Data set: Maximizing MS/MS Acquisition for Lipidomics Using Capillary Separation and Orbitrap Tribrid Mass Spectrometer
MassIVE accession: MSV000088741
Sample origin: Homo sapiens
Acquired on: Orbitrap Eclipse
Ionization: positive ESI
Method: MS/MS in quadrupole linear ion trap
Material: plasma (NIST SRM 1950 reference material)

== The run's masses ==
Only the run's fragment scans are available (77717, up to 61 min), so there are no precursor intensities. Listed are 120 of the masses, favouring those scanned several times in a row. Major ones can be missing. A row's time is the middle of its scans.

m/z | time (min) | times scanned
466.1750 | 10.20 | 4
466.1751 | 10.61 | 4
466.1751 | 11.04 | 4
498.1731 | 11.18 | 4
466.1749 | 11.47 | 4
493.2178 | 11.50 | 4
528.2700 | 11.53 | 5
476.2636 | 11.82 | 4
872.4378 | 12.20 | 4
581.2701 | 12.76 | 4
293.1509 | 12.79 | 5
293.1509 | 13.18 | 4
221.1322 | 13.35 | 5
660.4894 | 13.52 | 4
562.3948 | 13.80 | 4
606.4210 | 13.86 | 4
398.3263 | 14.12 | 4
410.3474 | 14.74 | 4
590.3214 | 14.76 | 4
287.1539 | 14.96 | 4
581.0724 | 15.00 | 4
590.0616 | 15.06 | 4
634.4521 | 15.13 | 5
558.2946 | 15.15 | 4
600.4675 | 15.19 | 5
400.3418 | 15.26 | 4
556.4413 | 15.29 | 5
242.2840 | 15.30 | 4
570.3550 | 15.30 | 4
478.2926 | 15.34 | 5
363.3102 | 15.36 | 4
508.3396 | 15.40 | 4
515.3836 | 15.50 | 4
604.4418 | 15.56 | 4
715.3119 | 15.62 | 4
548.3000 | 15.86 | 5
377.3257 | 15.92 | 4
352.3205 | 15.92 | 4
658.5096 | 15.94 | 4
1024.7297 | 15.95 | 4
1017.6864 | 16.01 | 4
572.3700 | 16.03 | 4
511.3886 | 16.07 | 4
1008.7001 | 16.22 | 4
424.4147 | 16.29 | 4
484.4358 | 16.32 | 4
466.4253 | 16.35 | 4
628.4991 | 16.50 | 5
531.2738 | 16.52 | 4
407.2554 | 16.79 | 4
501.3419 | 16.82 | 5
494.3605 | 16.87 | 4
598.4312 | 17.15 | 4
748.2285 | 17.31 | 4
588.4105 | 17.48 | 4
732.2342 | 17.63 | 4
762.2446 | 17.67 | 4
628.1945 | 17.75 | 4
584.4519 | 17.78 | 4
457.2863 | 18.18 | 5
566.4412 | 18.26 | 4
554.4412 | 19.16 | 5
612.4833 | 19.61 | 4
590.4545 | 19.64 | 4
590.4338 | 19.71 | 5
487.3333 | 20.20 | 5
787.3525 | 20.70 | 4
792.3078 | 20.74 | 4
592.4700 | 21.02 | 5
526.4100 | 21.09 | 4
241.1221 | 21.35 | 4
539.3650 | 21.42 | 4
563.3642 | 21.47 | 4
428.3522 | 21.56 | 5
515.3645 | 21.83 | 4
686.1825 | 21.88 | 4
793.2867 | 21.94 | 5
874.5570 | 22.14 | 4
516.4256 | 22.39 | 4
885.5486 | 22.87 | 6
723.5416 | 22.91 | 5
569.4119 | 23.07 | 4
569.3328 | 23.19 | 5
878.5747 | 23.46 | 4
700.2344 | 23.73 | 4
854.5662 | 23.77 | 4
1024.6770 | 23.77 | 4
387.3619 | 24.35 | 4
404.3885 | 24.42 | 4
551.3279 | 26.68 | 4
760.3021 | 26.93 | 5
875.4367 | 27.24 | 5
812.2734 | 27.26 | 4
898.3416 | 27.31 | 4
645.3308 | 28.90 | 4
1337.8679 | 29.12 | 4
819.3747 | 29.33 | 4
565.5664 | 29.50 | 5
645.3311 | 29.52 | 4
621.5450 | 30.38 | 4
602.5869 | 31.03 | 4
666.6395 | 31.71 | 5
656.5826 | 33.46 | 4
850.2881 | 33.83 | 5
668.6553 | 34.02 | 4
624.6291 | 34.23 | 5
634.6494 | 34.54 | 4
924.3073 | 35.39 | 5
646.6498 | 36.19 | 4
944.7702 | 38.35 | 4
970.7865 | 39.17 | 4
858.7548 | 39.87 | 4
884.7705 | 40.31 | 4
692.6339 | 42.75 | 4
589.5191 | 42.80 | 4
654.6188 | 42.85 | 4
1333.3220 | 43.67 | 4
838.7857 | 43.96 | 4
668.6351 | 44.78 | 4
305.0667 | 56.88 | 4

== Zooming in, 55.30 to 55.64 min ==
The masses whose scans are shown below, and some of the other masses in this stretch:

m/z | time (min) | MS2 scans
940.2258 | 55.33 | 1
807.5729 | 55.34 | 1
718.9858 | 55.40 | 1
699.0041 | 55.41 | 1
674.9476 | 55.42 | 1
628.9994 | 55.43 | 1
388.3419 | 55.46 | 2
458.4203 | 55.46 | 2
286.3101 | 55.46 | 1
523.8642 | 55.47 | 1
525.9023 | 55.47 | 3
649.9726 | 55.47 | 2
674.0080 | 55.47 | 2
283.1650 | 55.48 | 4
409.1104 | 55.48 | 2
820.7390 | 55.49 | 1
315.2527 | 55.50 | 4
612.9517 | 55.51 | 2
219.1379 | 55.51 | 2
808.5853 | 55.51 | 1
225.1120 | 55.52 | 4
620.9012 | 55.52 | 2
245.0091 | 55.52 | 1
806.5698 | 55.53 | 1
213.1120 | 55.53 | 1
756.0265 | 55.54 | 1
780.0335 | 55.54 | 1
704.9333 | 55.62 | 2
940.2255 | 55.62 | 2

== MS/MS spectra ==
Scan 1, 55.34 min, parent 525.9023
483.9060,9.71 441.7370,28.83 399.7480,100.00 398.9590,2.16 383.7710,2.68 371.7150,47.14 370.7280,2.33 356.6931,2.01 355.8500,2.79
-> Likely inorganic or metal-containing ion.

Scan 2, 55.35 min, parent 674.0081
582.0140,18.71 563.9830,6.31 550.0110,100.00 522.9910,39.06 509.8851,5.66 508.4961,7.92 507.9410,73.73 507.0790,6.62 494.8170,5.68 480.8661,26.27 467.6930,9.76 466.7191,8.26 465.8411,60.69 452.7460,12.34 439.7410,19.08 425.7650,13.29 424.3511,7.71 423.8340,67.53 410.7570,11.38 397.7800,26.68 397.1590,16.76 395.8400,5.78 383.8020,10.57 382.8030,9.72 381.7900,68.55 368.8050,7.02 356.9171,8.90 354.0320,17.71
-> Likely inorganic or metal-containing ion.

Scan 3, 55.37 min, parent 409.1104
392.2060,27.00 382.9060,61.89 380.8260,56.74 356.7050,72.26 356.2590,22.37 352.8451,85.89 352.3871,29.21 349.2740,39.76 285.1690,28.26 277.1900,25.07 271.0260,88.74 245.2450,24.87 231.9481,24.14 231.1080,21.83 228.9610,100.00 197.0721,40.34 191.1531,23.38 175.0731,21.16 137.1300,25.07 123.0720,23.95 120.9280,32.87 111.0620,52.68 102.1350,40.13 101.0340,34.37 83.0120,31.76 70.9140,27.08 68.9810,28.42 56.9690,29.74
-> No annotation.

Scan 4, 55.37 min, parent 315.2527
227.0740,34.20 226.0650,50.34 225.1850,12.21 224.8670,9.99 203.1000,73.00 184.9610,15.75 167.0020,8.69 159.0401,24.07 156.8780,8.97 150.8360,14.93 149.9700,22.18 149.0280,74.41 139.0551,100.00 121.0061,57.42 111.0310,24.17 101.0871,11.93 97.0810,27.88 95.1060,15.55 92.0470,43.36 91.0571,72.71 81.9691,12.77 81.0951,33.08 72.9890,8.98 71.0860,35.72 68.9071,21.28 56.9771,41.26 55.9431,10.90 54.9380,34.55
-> Ion formula probably C18H35O4+. This scan alone may not settle the call. Much of the strong signal is not assigned to this ion.

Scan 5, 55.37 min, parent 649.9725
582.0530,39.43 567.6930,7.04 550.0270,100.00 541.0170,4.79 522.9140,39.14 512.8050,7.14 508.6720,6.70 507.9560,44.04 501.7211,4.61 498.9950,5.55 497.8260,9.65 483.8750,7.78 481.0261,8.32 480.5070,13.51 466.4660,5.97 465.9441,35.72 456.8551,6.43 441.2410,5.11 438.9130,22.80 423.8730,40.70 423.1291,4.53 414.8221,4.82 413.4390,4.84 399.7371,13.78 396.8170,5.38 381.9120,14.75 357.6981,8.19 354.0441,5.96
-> Likely inorganic or metal-containing ion.

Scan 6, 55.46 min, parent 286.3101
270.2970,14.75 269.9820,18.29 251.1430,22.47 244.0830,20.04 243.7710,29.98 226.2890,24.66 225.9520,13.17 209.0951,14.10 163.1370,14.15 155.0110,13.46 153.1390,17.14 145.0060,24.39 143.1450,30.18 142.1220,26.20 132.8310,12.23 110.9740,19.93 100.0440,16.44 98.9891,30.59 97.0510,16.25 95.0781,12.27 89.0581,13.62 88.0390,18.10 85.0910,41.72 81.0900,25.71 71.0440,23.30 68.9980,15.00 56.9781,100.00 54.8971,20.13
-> Neutral losses: C2H4O2 to 226.2890.

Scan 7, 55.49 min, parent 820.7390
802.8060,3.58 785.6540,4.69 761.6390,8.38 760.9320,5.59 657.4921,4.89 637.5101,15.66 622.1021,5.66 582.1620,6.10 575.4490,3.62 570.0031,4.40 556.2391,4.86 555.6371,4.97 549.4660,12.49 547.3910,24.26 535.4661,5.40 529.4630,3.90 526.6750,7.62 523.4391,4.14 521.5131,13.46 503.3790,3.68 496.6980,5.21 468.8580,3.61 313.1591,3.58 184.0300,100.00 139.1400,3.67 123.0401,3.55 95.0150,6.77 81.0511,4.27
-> Ion formula probably C51H98NO6+.

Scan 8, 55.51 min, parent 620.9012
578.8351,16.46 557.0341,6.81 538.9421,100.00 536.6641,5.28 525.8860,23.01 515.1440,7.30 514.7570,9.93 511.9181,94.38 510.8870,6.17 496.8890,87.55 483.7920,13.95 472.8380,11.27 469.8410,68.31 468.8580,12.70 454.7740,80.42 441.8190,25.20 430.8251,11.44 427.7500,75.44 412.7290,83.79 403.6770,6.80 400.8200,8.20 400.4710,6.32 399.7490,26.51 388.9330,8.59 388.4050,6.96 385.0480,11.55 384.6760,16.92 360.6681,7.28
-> Likely inorganic or metal-containing ion.

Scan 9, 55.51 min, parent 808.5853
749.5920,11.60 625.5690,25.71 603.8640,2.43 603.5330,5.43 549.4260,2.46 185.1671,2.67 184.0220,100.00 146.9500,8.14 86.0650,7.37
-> Probably PC 36:2, C44H84NO8P, as [M+Na]+. Another ion of the same compound would help confirm this.
Peak formulas, by exact mass: 184.0220: C5H7NNaO5+; 603.5330: C39H71O4+

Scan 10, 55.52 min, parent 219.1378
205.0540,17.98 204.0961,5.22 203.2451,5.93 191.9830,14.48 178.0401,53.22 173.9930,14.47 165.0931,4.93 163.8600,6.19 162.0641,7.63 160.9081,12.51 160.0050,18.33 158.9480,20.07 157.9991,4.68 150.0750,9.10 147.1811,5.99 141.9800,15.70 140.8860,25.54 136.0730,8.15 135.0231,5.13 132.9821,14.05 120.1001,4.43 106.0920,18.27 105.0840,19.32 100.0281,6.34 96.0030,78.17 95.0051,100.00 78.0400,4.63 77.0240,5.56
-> Ion formula probably C14H19O2+. This scan alone may not settle the call. Much of the strong signal is not assigned to this ion.

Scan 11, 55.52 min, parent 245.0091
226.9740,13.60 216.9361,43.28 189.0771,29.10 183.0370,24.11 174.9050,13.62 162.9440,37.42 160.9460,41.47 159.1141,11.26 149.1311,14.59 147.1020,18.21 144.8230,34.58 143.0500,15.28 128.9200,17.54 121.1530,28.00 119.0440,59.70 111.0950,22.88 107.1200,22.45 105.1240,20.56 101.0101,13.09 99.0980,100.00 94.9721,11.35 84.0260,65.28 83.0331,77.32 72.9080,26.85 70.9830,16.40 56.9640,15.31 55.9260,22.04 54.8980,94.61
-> Not annotated.

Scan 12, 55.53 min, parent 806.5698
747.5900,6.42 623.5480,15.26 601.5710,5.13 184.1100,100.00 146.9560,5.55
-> Ion formula probably C46H81NO8P+.
Peak formulas, by exact mass: 184.1100: C6H19NO3P+; 601.5710: C44H73+

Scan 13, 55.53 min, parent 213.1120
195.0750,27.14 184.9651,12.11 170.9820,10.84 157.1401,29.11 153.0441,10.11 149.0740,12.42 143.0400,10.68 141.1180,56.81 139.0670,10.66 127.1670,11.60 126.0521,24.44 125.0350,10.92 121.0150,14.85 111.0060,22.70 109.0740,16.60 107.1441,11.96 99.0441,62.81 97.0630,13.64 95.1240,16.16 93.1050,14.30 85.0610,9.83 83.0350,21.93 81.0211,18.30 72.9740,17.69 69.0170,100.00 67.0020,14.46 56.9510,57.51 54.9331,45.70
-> Ion formula probably C11H17O4+. Much of the strong signal is not assigned to this ion.

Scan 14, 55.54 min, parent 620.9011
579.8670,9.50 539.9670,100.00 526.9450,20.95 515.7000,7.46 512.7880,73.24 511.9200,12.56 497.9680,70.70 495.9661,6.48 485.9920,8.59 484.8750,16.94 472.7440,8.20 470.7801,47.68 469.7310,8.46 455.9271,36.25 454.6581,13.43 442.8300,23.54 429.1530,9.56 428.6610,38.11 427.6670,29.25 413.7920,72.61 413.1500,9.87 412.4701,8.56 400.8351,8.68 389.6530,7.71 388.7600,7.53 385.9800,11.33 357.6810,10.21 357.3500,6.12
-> Likely inorganic or metal-containing ion.

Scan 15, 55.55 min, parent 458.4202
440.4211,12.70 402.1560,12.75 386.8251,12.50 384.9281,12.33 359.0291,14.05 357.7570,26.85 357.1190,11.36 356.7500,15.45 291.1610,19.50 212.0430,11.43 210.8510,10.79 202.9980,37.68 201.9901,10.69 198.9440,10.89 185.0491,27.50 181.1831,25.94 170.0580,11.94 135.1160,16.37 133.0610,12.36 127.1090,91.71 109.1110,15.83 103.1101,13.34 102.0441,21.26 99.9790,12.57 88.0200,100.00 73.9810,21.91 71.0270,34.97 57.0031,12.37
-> Ion formula probably C27H56NO4+. Much of the strong signal is not assigned to this ion.

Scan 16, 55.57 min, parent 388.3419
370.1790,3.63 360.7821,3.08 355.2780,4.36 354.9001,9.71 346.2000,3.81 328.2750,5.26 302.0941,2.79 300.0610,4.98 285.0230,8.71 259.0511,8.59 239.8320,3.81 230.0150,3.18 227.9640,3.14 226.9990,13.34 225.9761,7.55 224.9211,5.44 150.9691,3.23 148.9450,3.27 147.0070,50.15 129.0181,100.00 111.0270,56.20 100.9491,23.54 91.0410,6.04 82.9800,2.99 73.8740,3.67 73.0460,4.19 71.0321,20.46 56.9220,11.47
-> Ion formula probably C22H46NO4+.

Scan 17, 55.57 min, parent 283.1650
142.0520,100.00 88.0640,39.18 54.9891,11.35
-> Ion formula probably C14H23N2O4+. This scan alone may not settle the call.
Peak formulas, by exact mass: 142.0520: C9H6N2+•
Structure candidates for C7H11NO2 [2M+H]+, most likely first: 1-morpholin-4-ylprop-2-en-1-one, C=CC(=O)N1CCOCC1 (0.24); something else (0.76)

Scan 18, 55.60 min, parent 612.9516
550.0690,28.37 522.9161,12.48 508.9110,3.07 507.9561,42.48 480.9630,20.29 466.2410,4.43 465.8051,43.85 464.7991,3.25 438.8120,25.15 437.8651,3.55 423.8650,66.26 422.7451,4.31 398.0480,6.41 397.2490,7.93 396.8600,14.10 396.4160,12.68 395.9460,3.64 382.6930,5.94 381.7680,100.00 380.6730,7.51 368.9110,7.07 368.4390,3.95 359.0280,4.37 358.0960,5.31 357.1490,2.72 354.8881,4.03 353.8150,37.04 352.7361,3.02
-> Likely inorganic or metal-containing ion.

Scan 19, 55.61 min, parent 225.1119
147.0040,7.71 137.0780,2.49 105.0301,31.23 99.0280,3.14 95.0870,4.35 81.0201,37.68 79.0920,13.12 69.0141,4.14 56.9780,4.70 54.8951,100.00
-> Ion formula C12H17O4+; adduct and structure open. This scan alone may not settle the call. Much of the strong signal is not assigned to this ion.

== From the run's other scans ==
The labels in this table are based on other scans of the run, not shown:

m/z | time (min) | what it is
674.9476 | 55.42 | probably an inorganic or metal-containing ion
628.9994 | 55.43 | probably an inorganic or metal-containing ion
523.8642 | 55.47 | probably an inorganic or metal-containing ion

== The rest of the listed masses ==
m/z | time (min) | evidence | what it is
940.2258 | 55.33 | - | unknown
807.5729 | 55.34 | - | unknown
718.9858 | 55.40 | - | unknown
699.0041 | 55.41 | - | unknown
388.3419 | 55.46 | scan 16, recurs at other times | tentatively C22H46NO4+ (perhaps background, or a peak's tail)
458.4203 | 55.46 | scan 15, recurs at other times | tentatively C27H56NO4+ (the spectrum may be mixed) (perhaps background, or a peak's tail)
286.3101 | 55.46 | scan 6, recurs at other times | unknown (perhaps background, or a peak's tail)
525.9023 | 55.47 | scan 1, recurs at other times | probably an inorganic or metal-containing ion (perhaps background, or a peak's tail)
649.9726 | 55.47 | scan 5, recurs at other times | probably an inorganic or metal-containing ion (perhaps background, or a peak's tail)
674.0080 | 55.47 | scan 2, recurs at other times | probably an inorganic or metal-containing ion (perhaps background, or a peak's tail)
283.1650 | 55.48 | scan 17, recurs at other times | tentatively C14H23N2O4+ (perhaps background, or a peak's tail)
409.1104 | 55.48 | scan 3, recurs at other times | unknown (perhaps background, or a peak's tail)
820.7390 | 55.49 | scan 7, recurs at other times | tentatively C51H98NO6+ (perhaps background, or a peak's tail)
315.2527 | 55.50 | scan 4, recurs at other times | tentatively C18H35O4+ (the spectrum may be mixed) (perhaps background, or a peak's tail)
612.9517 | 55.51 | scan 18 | probably an inorganic or metal-containing ion
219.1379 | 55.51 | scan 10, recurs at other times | tentatively C14H19O2+ (the spectrum may be mixed) (perhaps background, or a peak's tail)
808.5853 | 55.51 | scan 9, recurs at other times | likely PC 36:2, C44H84NO8P [M+Na]+ (perhaps background, or a peak's tail)
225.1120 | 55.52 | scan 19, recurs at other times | probably C12H17O4+ (the spectrum may be mixed) (perhaps background, or a peak's tail)
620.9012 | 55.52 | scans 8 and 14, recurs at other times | probably an inorganic or metal-containing ion (perhaps background, or a peak's tail)
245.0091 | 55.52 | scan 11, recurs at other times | unknown (perhaps background, or a peak's tail)
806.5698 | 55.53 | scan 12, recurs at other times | tentatively C46H81NO8P+ (perhaps background, or a peak's tail)
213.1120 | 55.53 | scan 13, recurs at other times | tentatively C11H17O4+ (the spectrum may be mixed) (perhaps background, or a peak's tail)
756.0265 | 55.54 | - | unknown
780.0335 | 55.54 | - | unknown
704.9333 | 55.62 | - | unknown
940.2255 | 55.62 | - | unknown